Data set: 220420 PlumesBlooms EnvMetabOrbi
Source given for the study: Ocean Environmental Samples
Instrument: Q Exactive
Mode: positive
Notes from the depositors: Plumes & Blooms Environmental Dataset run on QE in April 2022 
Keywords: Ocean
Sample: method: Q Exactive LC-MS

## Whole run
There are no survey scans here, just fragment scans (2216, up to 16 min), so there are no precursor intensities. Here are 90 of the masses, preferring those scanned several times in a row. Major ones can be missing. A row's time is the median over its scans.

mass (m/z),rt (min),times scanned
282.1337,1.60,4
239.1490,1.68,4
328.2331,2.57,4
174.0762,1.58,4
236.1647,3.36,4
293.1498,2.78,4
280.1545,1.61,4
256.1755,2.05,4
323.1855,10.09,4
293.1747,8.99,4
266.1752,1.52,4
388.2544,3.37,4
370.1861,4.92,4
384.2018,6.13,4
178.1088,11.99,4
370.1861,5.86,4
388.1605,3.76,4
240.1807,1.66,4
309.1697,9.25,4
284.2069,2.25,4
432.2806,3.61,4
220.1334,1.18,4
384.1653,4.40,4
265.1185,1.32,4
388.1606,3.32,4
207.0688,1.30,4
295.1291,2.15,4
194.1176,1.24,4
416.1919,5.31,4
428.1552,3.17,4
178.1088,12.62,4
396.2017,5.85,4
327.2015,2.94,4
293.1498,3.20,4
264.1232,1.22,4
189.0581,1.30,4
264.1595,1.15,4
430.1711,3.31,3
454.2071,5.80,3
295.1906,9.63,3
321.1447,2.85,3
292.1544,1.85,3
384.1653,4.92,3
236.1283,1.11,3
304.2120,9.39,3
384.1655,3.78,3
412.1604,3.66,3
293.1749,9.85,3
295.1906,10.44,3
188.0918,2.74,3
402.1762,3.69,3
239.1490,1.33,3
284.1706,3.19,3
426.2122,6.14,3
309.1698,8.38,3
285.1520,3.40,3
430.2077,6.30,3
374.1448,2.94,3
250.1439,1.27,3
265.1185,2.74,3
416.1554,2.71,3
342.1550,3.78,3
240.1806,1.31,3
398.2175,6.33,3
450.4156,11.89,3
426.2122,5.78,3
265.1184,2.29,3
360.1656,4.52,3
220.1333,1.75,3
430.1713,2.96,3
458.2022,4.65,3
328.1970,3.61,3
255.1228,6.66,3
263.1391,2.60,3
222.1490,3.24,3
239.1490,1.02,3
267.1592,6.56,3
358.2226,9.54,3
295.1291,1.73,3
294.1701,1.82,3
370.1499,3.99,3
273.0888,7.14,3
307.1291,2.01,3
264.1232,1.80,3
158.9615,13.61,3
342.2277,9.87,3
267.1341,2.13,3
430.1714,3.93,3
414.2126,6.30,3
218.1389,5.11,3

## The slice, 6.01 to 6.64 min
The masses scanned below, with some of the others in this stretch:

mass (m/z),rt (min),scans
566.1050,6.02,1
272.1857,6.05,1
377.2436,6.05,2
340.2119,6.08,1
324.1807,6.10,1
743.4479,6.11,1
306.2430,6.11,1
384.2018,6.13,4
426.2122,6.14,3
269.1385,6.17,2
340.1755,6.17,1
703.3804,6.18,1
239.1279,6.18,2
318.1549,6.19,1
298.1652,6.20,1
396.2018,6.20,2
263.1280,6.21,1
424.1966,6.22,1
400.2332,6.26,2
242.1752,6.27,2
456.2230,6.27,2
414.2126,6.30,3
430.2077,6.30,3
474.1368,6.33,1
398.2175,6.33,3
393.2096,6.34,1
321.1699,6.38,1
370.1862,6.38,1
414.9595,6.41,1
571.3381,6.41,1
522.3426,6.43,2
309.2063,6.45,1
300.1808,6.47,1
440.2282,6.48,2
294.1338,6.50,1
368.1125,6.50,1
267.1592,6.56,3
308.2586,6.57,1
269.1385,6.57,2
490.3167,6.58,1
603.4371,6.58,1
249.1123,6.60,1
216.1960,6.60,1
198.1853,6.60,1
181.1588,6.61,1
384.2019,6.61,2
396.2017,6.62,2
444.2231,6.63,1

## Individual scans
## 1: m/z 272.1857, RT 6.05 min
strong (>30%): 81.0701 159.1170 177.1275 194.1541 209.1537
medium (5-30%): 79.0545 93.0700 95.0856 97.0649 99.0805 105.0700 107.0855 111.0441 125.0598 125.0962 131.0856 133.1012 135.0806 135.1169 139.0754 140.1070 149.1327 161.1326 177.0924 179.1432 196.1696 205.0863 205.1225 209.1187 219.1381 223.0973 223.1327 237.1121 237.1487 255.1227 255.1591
Composition C14H26NO4+; not identified further. (p = 1.00).
Assigned peaks:
  79.0545 = C6H7+ (C8H19NO4 lost)
  81.0701 = C6H9+ (C8H17NO4 lost)
  93.0700 = C7H9+ (C7H17NO4 lost)
  95.0856 = C7H11+ (C7H15NO4 lost)
  97.0649 = C6H9O+ (C8H17NO3 lost)
  99.0805 = C6H11O+ (C8H15NO3 lost)
  105.0700 = C8H9+
  107.0855 = C8H11+ (C6H15NO4 lost)
  111.0441 = C6H7O2+ (C8H19NO2 lost)
  125.0598 = C7H9O2+ (C7H17NO2 lost)
  125.0962 = C8H13O+ (C6H13NO3 lost)
  131.0856 = C10H11+
  133.1012 = C10H13+
  135.0806 = C9H11O+
  135.1169 = C10H15+ (C4H11NO4 lost)
  139.0754 = C8H11O2+ (C6H15NO2 lost)
  149.1327 = C11H17+ (C3H9NO4 lost)
  159.1170 = C12H15+
  161.1326 = C12H17+
  177.1275 = C12H17O+
  179.1432 = C12H19O+ (C2H7NO3 lost)
  194.1541 = C12H20NO+ (C2H6O3 lost)
  196.1696 = C12H22NO+ (C2H4O3 lost)
  205.1225 = C13H17O2+
  209.1537 = C13H21O2+ (CH5NO2 lost)
  219.1381 = C14H19O2+ (2 H2O + NH3 lost)
  223.1327 = C13H19O3+
  237.1487 = C14H21O3+ (H2O + NH3 lost)
  255.1591 = C14H23O4+ (NH3 lost)

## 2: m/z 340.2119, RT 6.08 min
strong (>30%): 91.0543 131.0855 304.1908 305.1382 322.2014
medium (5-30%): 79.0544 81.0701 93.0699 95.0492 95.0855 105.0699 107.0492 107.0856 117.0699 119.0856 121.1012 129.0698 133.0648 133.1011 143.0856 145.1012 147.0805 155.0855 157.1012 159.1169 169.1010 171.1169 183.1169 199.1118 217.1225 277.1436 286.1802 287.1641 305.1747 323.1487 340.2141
Composition C18H30NO5+; not identified further. (p = 0.99).
Assigned peaks:
  79.0544 = C6H7+
  81.0701 = C6H9+
  91.0543 = C7H7+
  93.0699 = C7H9+
  95.0492 = C6H7O+
  95.0855 = C7H11+
  105.0699 = C8H9+
  107.0492 = C7H7O+
  107.0856 = C8H11+
  117.0699 = C9H9+
  119.0856 = C9H11+
  121.1012 = C9H13+
  129.0698 = C10H9+
  131.0855 = C10H11+
  133.0648 = C9H9O+
  133.1011 = C10H13+
  143.0856 = C11H11+
  145.1012 = C11H13+ (C7H17NO5 lost)
  147.0805 = C10H11O+ (C8H19NO4 lost)
  155.0855 = C12H11+
  157.1012 = C12H13+
  159.1169 = C12H15+ (C6H15NO5 lost)
  169.1010 = C13H13+
  171.1169 = C13H15+
  183.1169 = C14H15+
  277.1436 = C16H21O4+
  286.1802 = C18H24NO2+ (3 H2O lost)
  287.1641 = C18H23O3+ (2 H2O + NH3 lost)
  304.1908 = C18H26NO3+ (2 H2O lost)
  305.1747 = C18H25O4+ (H2O + NH3 lost)
  322.2014 = C18H28NO4+ (H2O lost)
  340.2141 = C18H30NO5+ (precursor)

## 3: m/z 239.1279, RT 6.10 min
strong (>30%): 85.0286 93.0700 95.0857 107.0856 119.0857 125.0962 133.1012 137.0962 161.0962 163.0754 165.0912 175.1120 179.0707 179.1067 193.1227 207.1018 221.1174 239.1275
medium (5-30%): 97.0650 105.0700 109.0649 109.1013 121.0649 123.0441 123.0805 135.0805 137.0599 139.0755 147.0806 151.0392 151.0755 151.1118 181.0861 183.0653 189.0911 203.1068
Likely formula C13H18O4 ([M+H]+, ion C13H19O4+). (p = 0.94).
Assigned peaks:
  85.0286 = C4H5O2+ (C9H14O2 lost)
  93.0700 = C7H9+ (C6H10O4 lost)
  95.0857 = C7H11+ (C6H8O4 lost)
  97.0650 = C6H9O+ (C7H10O3 lost)
  105.0700 = C8H9+ (C5H10O4 lost)
  107.0856 = C8H11+ (C5H8O4 lost)
  109.0649 = C7H9O+ (C6H10O3 lost)
  109.1013 = C8H13+ (C5H6O4 lost)
  119.0857 = C9H11+ (C4H8O4 lost)
  121.0649 = C8H9O+ (C5H10O3 lost)
  123.0441 = C7H7O2+ (C6H12O2 lost)
  123.0805 = C8H11O+ (C5H8O3 lost)
  125.0962 = C8H13O+ (C5H6O3 lost)
  133.1012 = C10H13+ (C3H6O4 lost)
  135.0805 = C9H11O+ (C4H8O3 lost)
  137.0599 = C8H9O2+ (C5H10O2 lost)
  137.0962 = C9H13O+ (C4H6O3 lost)
  139.0755 = C8H11O2+ (C5H8O2 lost)
  147.0806 = C10H11O+ (C3H8O3 lost)
  151.0392 = C8H7O3+ (C5H12O lost)
  151.0755 = C9H11O2+ (C4H8O2 lost)
  151.1118 = C10H15O+ (C3H4O3 lost)
  161.0962 = C11H13O+ (C2H6O3 lost)
  163.0754 = C10H11O2+ (C3H8O2 lost)
  165.0912 = C10H13O2+ (C3H6O2 lost)
  175.1120 = C12H15O+ (CH2O2 + H2O lost)
  179.0707 = C10H11O3+ (C3H8O lost)
  179.1067 = C11H15O2+ (C2H4O2 lost)
  181.0861 = C10H13O3+ (C3H6O lost)
  183.0653 = C9H11O4+ (C4H8 lost)
  189.0911 = C12H13O2+
  193.1227 = C12H17O2+ (CH2O2 lost)
  203.1068 = C13H15O2+ (2 H2O lost)
  207.1018 = C12H15O3+ (CH4O lost)
  221.1174 = C13H17O3+ (H2O lost)
  239.1275 = C13H19O4+ (precursor)

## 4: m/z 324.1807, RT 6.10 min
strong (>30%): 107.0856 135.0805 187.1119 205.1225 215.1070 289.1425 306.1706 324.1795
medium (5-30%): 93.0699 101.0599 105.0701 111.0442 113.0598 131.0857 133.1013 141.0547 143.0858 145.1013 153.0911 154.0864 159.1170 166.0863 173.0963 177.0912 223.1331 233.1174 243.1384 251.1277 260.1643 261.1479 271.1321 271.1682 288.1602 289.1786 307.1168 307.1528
Composition C17H26NO5+; not identified further. (p = 1.00).
Assigned peaks:
  93.0699 = C7H9+
  101.0599 = C5H9O2+
  105.0701 = C8H9+
  107.0856 = C8H11+
  111.0442 = C6H7O2+
  113.0598 = C6H9O2+
  131.0857 = C10H11+ (C7H15NO5 lost)
  133.1013 = C10H13+ (C7H13NO5 lost)
  135.0805 = C9H11O+ (C8H15NO4 lost)
  141.0547 = C7H9O3+ (C10H17NO2 lost)
  143.0858 = C11H11+ (C6H15NO5 lost)
  145.1013 = C11H13+ (C6H13NO5 lost)
  153.0911 = C9H13O2+ (C8H13NO3 lost)
  154.0864 = C8H12NO2+ (C9H14O3 lost)
  159.1170 = C12H15+ (C5H11NO5 lost)
  166.0863 = C9H12NO2+ (C8H14O3 lost)
  173.0963 = C12H13O+ (C5H13NO4 lost)
  177.0912 = C11H13O2+ (C6H13NO3 lost)
  187.1119 = C13H15O+ (C4H11NO4 lost)
  205.1225 = C13H17O2+ (C4H9NO3 lost)
  215.1070 = C14H15O2+
  223.1331 = C13H19O3+ (C4H7NO2 lost)
  233.1174 = C14H17O3+ (C3H9NO2 lost)
  243.1384 = C16H19O2+
  251.1277 = C14H19O4+ (C3H7NO lost)
  260.1643 = C16H22NO2+ (CH2O2 + H2O lost)
  261.1479 = C16H21O3+ (CH5NO2 lost)
  288.1602 = C17H22NO3+ (2 H2O lost)
  306.1706 = C17H24NO4+ (H2O lost)
  324.1795 = C17H26NO5+ (precursor)

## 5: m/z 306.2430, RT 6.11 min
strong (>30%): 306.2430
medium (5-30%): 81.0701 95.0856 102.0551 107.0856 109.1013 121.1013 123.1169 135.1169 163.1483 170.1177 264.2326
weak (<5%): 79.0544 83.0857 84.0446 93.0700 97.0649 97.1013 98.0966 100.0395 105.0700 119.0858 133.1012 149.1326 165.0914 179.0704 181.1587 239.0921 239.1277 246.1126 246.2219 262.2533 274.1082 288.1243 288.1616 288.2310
Composition C19H32NO2+; not identified further. (p = 0.99).
Assigned peaks:
  79.0544 = C6H7+
  81.0701 = C6H9+
  83.0857 = C6H11+
  84.0446 = C4H6NO+
  93.0700 = C7H9+
  95.0856 = C7H11+
  97.0649 = C6H9O+
  97.1013 = C7H13+
  98.0966 = C6H12N+
  100.0395 = C4H6NO2+
  102.0551 = C4H8NO2+
  105.0700 = C8H9+
  107.0856 = C8H11+ (C11H21NO2 lost)
  109.1013 = C8H13+ (C11H19NO2 lost)
  119.0858 = C9H11+ (C10H21NO2 lost)
  121.1013 = C9H13+ (C10H19NO2 lost)
  123.1169 = C9H15+ (C10H17NO2 lost)
  133.1012 = C10H13+ (C9H19NO2 lost)
  135.1169 = C10H15+ (C9H17NO2 lost)
  149.1326 = C11H17+ (C8H15NO2 lost)
  163.1483 = C12H19+ (C7H13NO2 lost)
  165.0914 = C10H13O2+ (C9H19N lost)
  170.1177 = C9H16NO2+ (C10H16 lost)
  181.1587 = C12H21O+ (C7H11NO lost)
  246.2219 = C17H28N+ (C2H4O2 lost)
  262.2533 = C18H32N+ (CO2 lost)
  264.2326 = C17H30NO+ (C2H2O lost)
  306.2430 = C19H32NO2+ (precursor)

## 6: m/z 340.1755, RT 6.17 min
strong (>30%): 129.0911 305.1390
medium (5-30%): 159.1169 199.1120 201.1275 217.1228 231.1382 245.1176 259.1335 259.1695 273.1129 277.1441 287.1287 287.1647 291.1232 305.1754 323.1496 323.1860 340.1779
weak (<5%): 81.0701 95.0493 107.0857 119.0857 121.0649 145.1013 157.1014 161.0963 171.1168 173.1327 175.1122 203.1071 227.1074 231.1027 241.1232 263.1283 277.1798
Likely formula C17H22O6 ([M+NH4]+, ion C17H26NO6+). (p = 0.98).
Assigned peaks:
  81.0701 = C6H9+
  95.0493 = C6H7O+
  129.0911 = C7H13O2+
  157.1014 = C12H13+ (C5H13NO6 lost)
  159.1169 = C12H15+ (C5H11NO6 lost)
  171.1168 = C13H15+ (C4H11NO6 lost)
  173.1327 = C13H17+ (C4H9NO6 lost)
  199.1120 = C14H15O+
  201.1275 = C14H17O+ (C3H9NO5 lost)
  203.1071 = C13H15O2+ (C4H11NO4 lost)
  217.1228 = C14H17O2+ (C3H9NO4 lost)
  227.1074 = C15H15O2+
  231.1382 = C15H19O2+ (C2H7NO4 lost)
  245.1176 = C15H17O3+
  259.1335 = C16H19O3+
  263.1283 = C15H19O4+ (C2H7NO2 lost)
  273.1129 = C16H17O4+
  277.1441 = C16H21O4+ (CH5NO2 lost)
  287.1287 = C17H19O4+ (2 H2O + NH3 lost)
  291.1232 = C16H19O5+
  305.1390 = C17H21O5+ (H2O + NH3 lost)
  323.1496 = C17H23O6+ (NH3 lost)
  340.1779 = C17H26NO6+ (precursor)

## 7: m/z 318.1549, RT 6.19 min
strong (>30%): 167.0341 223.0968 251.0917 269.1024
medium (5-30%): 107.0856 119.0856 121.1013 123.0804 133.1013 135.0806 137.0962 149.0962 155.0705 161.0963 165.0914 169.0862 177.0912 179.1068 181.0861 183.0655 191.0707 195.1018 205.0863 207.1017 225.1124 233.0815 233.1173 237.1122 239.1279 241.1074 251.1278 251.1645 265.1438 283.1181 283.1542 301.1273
Likely formula C14H20O7 ([M+NH4]+, ion C14H24NO7+). (p = 0.99).
Assigned peaks:
  107.0856 = C8H11+
  119.0856 = C9H11+ (C5H13NO7 lost)
  121.1013 = C9H13+ (C5H11NO7 lost)
  123.0804 = C8H11O+ (C6H13NO6 lost)
  133.1013 = C10H13+ (C4H11NO7 lost)
  135.0806 = C9H11O+ (C5H13NO6 lost)
  137.0962 = C9H13O+ (C5H11NO6 lost)
  149.0962 = C10H13O+ (C4H11NO6 lost)
  155.0705 = C8H11O3+ (C6H13NO4 lost)
  161.0963 = C11H13O+
  165.0914 = C10H13O2+ (C4H11NO5 lost)
  167.0341 = C8H7O4+
  169.0862 = C9H13O3+ (C5H11NO4 lost)
  177.0912 = C11H13O2+
  179.1068 = C11H15O2+ (C3H9NO5 lost)
  181.0861 = C10H13O3+ (C4H11NO4 lost)
  183.0655 = C9H11O4+ (C5H13NO3 lost)
  191.0707 = C11H11O3+
  195.1018 = C11H15O3+ (C3H9NO4 lost)
  205.0863 = C12H13O3+
  207.1017 = C12H15O3+
  223.0968 = C12H15O4+
  225.1124 = C12H17O4+ (C2H7NO3 lost)
  233.0815 = C13H13O4+
  237.1122 = C13H17O4+
  239.1279 = C13H19O4+ (CH5NO3 lost)
  241.1074 = C12H17O5+ (C2H7NO2 lost)
  251.0917 = C13H15O5+
  269.1024 = C13H17O6+
  283.1181 = C14H19O6+ (H2O + NH3 lost)

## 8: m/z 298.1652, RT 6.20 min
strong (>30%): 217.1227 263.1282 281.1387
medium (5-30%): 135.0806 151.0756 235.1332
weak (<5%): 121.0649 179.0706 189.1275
Likely formula C15H20O5 ([M+NH4]+, ion C15H24NO5+). (p = 1.00).
Assigned peaks:
  121.0649 = C8H9O+ (C7H15NO4 lost)
  135.0806 = C9H11O+ (C6H13NO4 lost)
  151.0756 = C9H11O2+ (C6H13NO3 lost)
  189.1275 = C13H17O+ (C2H7NO4 lost)
  217.1227 = C14H17O2+
  235.1332 = C14H19O3+ (CH5NO2 lost)
  263.1282 = C15H19O4+ (H2O + NH3 lost)
  281.1387 = C15H21O5+ (NH3 lost)

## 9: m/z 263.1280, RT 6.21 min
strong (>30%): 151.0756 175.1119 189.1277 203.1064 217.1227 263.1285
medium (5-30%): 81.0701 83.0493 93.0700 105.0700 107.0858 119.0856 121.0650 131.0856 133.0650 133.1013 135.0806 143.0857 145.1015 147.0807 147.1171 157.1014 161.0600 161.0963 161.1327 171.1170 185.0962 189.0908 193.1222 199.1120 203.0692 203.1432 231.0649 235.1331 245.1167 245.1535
Appears at about the same time as scan 8, and the two masses fit one molecule, C15H20O5, as [M+NH4]+ there and [M+H-H2O]+ here. So this ion is probably C15H19O4+.
Assigned peaks:
  81.0701 = C6H9+ (C9H10O4 lost)
  83.0493 = C5H7O+ (C10H12O3 lost)
  93.0700 = C7H9+ (C8H10O4 lost)
  105.0700 = C8H9+ (C7H10O4 lost)
  107.0858 = C8H11+ (C7H8O4 lost)
  119.0856 = C9H11+ (C6H8O4 lost)
  121.0650 = C8H9O+ (C7H10O3 lost)
  131.0856 = C10H11+ (C5H8O4 lost)
  133.0650 = C9H9O+ (C6H10O3 lost)
  133.1013 = C10H13+ (C5H6O4 lost)
  135.0806 = C9H11O+ (C6H8O3 lost)
  143.0857 = C11H11+ (C4H8O4 lost)
  145.1015 = C11H13+ (C4H6O4 lost)
  147.0807 = C10H11O+ (C5H8O3 lost)
  147.1171 = C11H15+ (C4H4O4 lost)
  151.0756 = C9H11O2+ (C6H8O2 lost)
  157.1014 = C12H13+ (C3H6O4 lost)
  161.0600 = C10H9O2+ (C5H10O2 lost)
  161.0963 = C11H13O+ (C4H6O3 lost)
  161.1327 = C12H17+ (C3H2O4 lost)
  171.1170 = C13H15+ (C2H4O4 lost)
  175.1119 = C12H15O+ (C3H4O3 lost)
  185.0962 = C13H13O+ (C2H6O3 lost)
  189.0908 = C12H13O2+ (C3H6O2 lost)
  189.1277 = C13H17O+ (C2H2O3 lost)
  193.1222 = C12H17O2+ (C3H2O2 lost)
  199.1120 = C14H15O+ (CH2O2 + H2O lost)
  203.1064 = C13H15O2+ (C2H4O2 lost)
  217.1227 = C14H17O2+ (CH2O2 lost)
  235.1331 = C14H19O3+ (CO lost)
  245.1167 = C15H17O3+ (H2O lost)
  263.1285 = C15H19O4+ (precursor)

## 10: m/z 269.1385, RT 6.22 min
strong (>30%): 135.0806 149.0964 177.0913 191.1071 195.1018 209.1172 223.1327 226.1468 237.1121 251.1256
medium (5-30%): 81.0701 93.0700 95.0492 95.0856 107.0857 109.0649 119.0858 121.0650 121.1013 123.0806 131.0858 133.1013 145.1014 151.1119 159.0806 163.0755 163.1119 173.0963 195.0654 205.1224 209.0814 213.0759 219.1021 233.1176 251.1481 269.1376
Likely formula C14H20O5 ([M+H]+, ion C14H21O5+). (p = 0.93).
Assigned peaks:
  81.0701 = C6H9+ (C8H12O5 lost)
  93.0700 = C7H9+ (C7H12O5 lost)
  95.0492 = C6H7O+ (C8H14O4 lost)
  95.0856 = C7H11+ (C7H10O5 lost)
  107.0857 = C8H11+ (C6H10O5 lost)
  109.0649 = C7H9O+ (C7H12O4 lost)
  119.0858 = C9H11+ (C5H10O5 lost)
  121.0650 = C8H9O+ (C6H12O4 lost)
  121.1013 = C9H13+ (C5H8O5 lost)
  123.0806 = C8H11O+ (C6H10O4 lost)
  131.0858 = C10H11+ (C4H10O5 lost)
  133.1013 = C10H13+ (C4H8O5 lost)
  135.0806 = C9H11O+ (C5H10O4 lost)
  145.1014 = C11H13+ (C3H8O5 lost)
  149.0964 = C10H13O+ (C4H8O4 lost)
  151.1119 = C10H15O+ (C4H6O4 lost)
  159.0806 = C11H11O+
  163.0755 = C10H11O2+ (C4H10O3 lost)
  163.1119 = C11H15O+ (C3H6O4 lost)
  173.0963 = C12H13O+
  177.0913 = C11H13O2+ (C3H8O3 lost)
  191.1071 = C12H15O2+ (C2H6O3 lost)
  195.0654 = C10H11O4+ (C4H10O lost)
  195.1018 = C11H15O3+ (C3H6O2 lost)
  205.1224 = C13H17O2+ (CH2O2 + H2O lost)
  209.0814 = C11H13O4+ (C3H8O lost)
  209.1172 = C12H17O3+ (C2H4O2 lost)
  213.0759 = C10H13O5+ (C4H8 lost)
  219.1021 = C13H15O3+
  223.1327 = C13H19O3+ (CH2O2 lost)
  233.1176 = C14H17O3+ (2 H2O lost)
  237.1121 = C13H17O4+ (CH4O lost)
  269.1376 = C14H21O5+ (precursor)

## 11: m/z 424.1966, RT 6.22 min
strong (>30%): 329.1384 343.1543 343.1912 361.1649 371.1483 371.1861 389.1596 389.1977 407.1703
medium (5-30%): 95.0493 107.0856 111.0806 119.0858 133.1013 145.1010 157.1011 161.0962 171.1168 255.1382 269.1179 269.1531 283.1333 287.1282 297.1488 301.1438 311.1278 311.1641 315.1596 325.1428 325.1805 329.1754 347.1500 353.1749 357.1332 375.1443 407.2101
Likely formula C21H26O8 ([M+NH4]+, ion C21H30NO8+). (p = 0.95).
Assigned peaks:
  95.0493 = C6H7O+
  107.0856 = C8H11+
  111.0806 = C7H11O+
  119.0858 = C9H11+
  133.1013 = C10H13+
  145.1010 = C11H13+
  157.1011 = C12H13+
  161.0962 = C11H13O+
  171.1168 = C13H15+
  255.1382 = C17H19O2+ (C4H11NO6 lost)
  269.1531 = C18H21O2+ (C3H9NO6 lost)
  283.1333 = C18H19O3+
  287.1282 = C17H19O4+ (C4H11NO4 lost)
  297.1488 = C19H21O3+
  301.1438 = C18H21O4+ (C3H9NO4 lost)
  311.1278 = C19H19O4+
  311.1641 = C20H23O3+
  315.1596 = C19H23O4+ (C2H7NO4 lost)
  325.1428 = C20H21O4+
  329.1384 = C19H21O5+
  329.1754 = C20H25O4+ (CH5NO4 lost)
  343.1543 = C20H23O5+
  347.1500 = C19H23O6+ (C2H7NO2 lost)
  357.1332 = C20H21O6+
  361.1649 = C20H25O6+ (CH5NO2 lost)
  371.1483 = C21H23O6+ (2 H2O + NH3 lost)
  375.1443 = C20H23O7+
  389.1596 = C21H25O7+ (H2O + NH3 lost)
  407.1703 = C21H27O8+ (NH3 lost)

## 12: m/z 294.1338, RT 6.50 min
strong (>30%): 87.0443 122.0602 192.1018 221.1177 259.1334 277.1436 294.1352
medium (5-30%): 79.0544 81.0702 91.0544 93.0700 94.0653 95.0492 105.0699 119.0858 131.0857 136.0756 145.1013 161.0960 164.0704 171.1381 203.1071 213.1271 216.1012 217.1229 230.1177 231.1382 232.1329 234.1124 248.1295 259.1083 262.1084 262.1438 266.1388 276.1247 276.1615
Likely formula C15H19NO5 ([M+H]+, ion C15H20NO5+). This scan alone may not settle the call. (p = 0.77).
Assigned peaks:
  79.0544 = C6H7+
  81.0702 = C6H9+
  87.0443 = C4H7O2+
  91.0544 = C7H7+
  93.0700 = C7H9+
  94.0653 = C6H8N+
  95.0492 = C6H7O+ (C9H13NO4 lost)
  105.0699 = C8H9+ (C7H11NO5 lost)
  119.0858 = C9H11+ (C6H9NO5 lost)
  122.0602 = C7H8NO+ (C8H12O4 lost)
  131.0857 = C10H11+ (C5H9NO5 lost)
  136.0756 = C8H10NO+ (C7H10O4 lost)
  145.1013 = C11H13+ (C4H7NO5 lost)
  161.0960 = C11H13O+ (C4H7NO4 lost)
  164.0704 = C9H10NO2+ (C6H10O3 lost)
  192.1018 = C11H14NO2+ (C4H6O3 lost)
  203.1071 = C13H15O2+ (C2H5NO3 lost)
  216.1012 = C13H14NO2+ (C2H6O3 lost)
  217.1229 = C14H17O2+ (CH3NO3 lost)
  221.1177 = C13H17O3+ (C2H3NO2 lost)
  230.1177 = C14H16NO2+ (CH2O2 + H2O lost)
  232.1329 = C14H18NO2+ (CH2O3 lost)
  234.1124 = C13H16NO3+ (C2H4O2 lost)
  262.1084 = C14H16NO4+ (CH4O lost)
  266.1388 = C14H20NO4+ (CO lost)
  294.1352 = C15H20NO5+ (precursor)

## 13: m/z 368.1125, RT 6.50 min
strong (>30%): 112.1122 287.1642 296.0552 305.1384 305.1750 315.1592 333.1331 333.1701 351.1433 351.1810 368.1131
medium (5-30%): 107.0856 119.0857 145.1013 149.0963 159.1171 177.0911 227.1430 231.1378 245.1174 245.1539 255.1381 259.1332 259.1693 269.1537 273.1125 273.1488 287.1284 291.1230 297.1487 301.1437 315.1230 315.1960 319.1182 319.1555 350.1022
Mass differences fit H2O to 350.1022. By mass alone: 159.1171 C12H15+, 149.0963 C10H13O+, 145.1013 C11H13+, 119.0857 C9H11+, 112.1122 C7H14N+, 107.0856 C8H11+.

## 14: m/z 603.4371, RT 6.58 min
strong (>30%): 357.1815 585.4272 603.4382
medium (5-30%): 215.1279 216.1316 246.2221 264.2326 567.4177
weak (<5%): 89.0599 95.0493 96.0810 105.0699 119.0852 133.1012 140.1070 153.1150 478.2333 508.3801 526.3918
Composition C35H59N2O6+; not identified further. (p = 0.98).
Assigned peaks:
  96.0810 = C6H10N+
  140.1070 = C8H14NO+
  215.1279 = C11H19O4+
  246.2221 = C17H28N+
  264.2326 = C17H30NO+
  508.3801 = C33H50NO3+
  567.4177 = C35H55N2O4+ (2 H2O lost)
  585.4272 = C35H57N2O5+ (H2O lost)
  603.4382 = C35H59N2O6+ (precursor)

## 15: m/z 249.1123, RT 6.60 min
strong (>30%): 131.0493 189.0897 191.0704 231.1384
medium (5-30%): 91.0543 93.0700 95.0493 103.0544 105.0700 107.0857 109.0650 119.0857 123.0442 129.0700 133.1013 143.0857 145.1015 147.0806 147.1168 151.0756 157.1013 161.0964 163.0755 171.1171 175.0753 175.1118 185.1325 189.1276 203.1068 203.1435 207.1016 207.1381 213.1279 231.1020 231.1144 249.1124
Composition C14H17O4+; not identified further. (p = 0.97).
Assigned peaks:
  91.0543 = C7H7+ (C7H10O4 lost)
  93.0700 = C7H9+ (C7H8O4 lost)
  95.0493 = C6H7O+ (C8H10O3 lost)
  103.0544 = C8H7+ (C6H10O4 lost)
  105.0700 = C8H9+ (C6H8O4 lost)
  107.0857 = C8H11+ (C6H6O4 lost)
  109.0650 = C7H9O+ (C7H8O3 lost)
  119.0857 = C9H11+ (C5H6O4 lost)
  123.0442 = C7H7O2+ (C7H10O2 lost)
  129.0700 = C10H9+ (C4H8O4 lost)
  131.0493 = C9H7O+ (C5H10O3 lost)
  133.1013 = C10H13+ (C4H4O4 lost)
  143.0857 = C11H11+ (C3H6O4 lost)
  145.1015 = C11H13+ (C3H4O4 lost)
  147.0806 = C10H11O+ (C4H6O3 lost)
  147.1168 = C11H15+ (C3H2O4 lost)
  151.0756 = C9H11O2+ (C5H6O2 lost)
  157.1013 = C12H13+ (C2H4O4 lost)
  161.0964 = C11H13O+ (C3H4O3 lost)
  163.0755 = C10H11O2+ (C4H6O2 lost)
  171.1171 = C13H15+ (CH2O4 lost)
  175.0753 = C11H11O2+ (C3H6O2 lost)
  175.1118 = C12H15O+ (C2H2O3 lost)
  191.0704 = C11H11O3+ (C3H6O lost)
  203.1068 = C13H15O2+ (CH2O2 lost)
  207.1016 = C12H15O3+ (C2H2O lost)
  231.1020 = C14H15O3+ (H2O lost)
  249.1124 = C14H17O4+ (precursor)

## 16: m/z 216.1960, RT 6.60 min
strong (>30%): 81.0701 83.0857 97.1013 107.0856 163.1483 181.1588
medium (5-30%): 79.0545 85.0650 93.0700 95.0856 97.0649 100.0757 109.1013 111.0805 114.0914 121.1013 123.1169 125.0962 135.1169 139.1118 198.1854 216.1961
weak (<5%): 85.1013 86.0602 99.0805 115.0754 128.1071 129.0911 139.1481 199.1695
Composition C12H26NO2+; not identified further. (p = 1.00).
Assigned peaks:
  79.0545 = C6H7+
  81.0701 = C6H9+
  83.0857 = C6H11+ (C6H15NO2 lost)
  85.0650 = C5H9O+ (C7H17NO lost)
  93.0700 = C7H9+
  95.0856 = C7H11+
  97.0649 = C6H9O+
  97.1013 = C7H13+ (C5H13NO2 lost)
  100.0757 = C5H10NO+ (C7H16O lost)
  107.0856 = C8H11+
  109.1013 = C8H13+
  111.0805 = C7H11O+
  114.0914 = C6H12NO+ (C6H14O lost)
  121.1013 = C9H13+
  123.1169 = C9H15+
  135.1169 = C10H15+
  139.1118 = C9H15O+
  163.1483 = C12H19+ (2 H2O + NH3 lost)
  181.1588 = C12H21O+ (H2O + NH3 lost)
  198.1854 = C12H24NO+ (H2O lost)
  216.1961 = C12H26NO2+ (precursor)

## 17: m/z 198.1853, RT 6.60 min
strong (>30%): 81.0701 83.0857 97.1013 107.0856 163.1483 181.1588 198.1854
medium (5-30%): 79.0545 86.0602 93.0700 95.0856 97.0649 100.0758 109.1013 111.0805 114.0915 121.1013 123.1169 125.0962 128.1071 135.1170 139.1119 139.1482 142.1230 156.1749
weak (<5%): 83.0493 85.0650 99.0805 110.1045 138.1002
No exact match. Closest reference: 3-hydroxylauric acid, CCCCCCCCCC(O)CC(=O)O ([M+H-H2O]+ 199.1693), shifted by -0.9840 (+HN -O). That gives C12H24NO+. Reads as O replaced by NH (such as acid to amide).
Assigned peaks:
  79.0545 = C6H7+
  81.0701 = C6H9+ (C6H15NO lost)
  83.0493 = C5H7O+ (C7H17N lost)
  83.0857 = C6H11+ (C6H13NO lost)
  85.0650 = C5H9O+ (C7H15N lost)
  86.0602 = C4H8NO+ (C8H16 lost)
  93.0700 = C7H9+
  95.0856 = C7H11+ (C5H13NO lost)
  97.0649 = C6H9O+ (C6H15N lost)
  97.1013 = C7H13+ (C5H11NO lost)
  99.0805 = C6H11O+ (C6H13N lost)
  100.0758 = C5H10NO+ (C7H14 lost)
  107.0856 = C8H11+
  109.1013 = C8H13+ (C4H11NO lost)
  111.0805 = C7H11O+ (C5H13N lost)
  114.0915 = C6H12NO+ (C6H12 lost)
  121.1013 = C9H13+
  123.1169 = C9H15+ (C3H9NO lost)
  125.0962 = C8H13O+ (C4H11N lost)
  128.1071 = C7H14NO+ (C5H10 lost)
  135.1170 = C10H15+
  139.1119 = C9H15O+ (C3H9N lost)
  139.1482 = C10H19+ (C2H5NO lost)
  142.1230 = C8H16NO+ (C4H8 lost)
  163.1483 = C12H19+ (H2O + NH3 lost)
  181.1588 = C12H21O+ (NH3 lost)
  198.1854 = C12H24NO+ (precursor)

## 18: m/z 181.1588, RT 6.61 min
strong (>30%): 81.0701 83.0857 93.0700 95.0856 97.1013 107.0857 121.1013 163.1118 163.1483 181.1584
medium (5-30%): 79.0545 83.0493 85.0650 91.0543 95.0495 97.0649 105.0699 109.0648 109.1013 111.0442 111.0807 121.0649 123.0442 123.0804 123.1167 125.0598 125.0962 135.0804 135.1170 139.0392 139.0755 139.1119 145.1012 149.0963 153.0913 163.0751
Composition C12H21O+; not identified further. (p = 1.00).
Assigned peaks:
  79.0545 = C6H7+ (C6H14O lost)
  81.0701 = C6H9+ (C6H12O lost)
  83.0493 = C5H7O+ (C7H14 lost)
  83.0857 = C6H11+ (C6H10O lost)
  85.0650 = C5H9O+ (C7H12 lost)
  91.0543 = C7H7+
  93.0700 = C7H9+ (C5H12O lost)
  95.0495 = C6H7O+ (C6H14 lost)
  95.0856 = C7H11+ (C5H10O lost)
  97.0649 = C6H9O+ (C6H12 lost)
  97.1013 = C7H13+ (C5H8O lost)
  107.0857 = C8H11+ (C4H10O lost)
  109.0648 = C7H9O+ (C5H12 lost)
  109.1013 = C8H13+ (C4H8O lost)
  111.0807 = C7H11O+ (C5H10 lost)
  121.1013 = C9H13+ (C3H8O lost)
  123.0804 = C8H11O+ (C4H10 lost)
  123.1167 = C9H15+ (C3H6O lost)
  125.0962 = C8H13O+ (C4H8 lost)
  135.1170 = C10H15+ (C2H6O lost)
  139.1119 = C9H15O+ (C3H6 lost)
  163.1483 = C12H19+ (H2O lost)
  181.1584 = C12H21O+ (precursor)

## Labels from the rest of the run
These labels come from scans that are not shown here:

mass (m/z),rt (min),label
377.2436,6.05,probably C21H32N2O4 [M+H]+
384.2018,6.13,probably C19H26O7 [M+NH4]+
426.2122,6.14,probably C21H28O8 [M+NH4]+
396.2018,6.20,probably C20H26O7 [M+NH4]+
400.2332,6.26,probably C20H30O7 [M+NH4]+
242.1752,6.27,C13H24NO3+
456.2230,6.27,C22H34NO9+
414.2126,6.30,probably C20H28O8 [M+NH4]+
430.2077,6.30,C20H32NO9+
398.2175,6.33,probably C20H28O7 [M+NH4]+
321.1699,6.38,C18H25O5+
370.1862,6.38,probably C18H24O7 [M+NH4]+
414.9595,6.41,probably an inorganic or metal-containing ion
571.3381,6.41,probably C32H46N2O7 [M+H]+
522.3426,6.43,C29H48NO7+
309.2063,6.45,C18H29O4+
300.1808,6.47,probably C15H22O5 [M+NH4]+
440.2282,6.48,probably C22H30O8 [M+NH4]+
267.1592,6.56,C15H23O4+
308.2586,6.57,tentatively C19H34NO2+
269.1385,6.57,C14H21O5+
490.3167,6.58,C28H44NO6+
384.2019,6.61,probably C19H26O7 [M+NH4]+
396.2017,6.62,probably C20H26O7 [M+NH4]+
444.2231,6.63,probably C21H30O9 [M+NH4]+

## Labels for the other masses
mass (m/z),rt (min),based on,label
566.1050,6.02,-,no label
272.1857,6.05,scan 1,C14H26NO4+
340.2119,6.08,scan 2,C18H30NO5+
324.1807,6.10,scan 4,C17H26NO5+
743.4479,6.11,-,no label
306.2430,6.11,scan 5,C19H32NO2+
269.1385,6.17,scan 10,probably C14H20O5 [M+H]+
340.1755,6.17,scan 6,probably C17H22O6 [M+NH4]+
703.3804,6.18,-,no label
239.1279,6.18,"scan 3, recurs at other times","probably C13H18O4 [M+H]+ (perhaps background, or a peak's tail)"
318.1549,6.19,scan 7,probably C14H20O7 [M+NH4]+
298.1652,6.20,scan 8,probably C15H20O5 [M+NH4]+
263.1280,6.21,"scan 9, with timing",probably [M+H-H2O]+ of the molecule that gives 298.1652 (C15H20O5)
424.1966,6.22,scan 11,probably C21H26O8 [M+NH4]+
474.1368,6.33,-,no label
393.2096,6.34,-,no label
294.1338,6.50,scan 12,probably C15H19NO5 [M+H]+
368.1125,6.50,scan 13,no label
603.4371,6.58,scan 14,C35H59N2O6+
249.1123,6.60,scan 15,C14H17O4+
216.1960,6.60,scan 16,C12H26NO2+
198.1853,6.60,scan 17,C12H24NO+
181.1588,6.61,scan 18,C12H21O+

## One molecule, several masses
- At 6.20 min, 2 masses probably come from one molecule, C15H20O5: 298.1652 [M+NH4]+ and 263.1280 [M+H-H2O]+.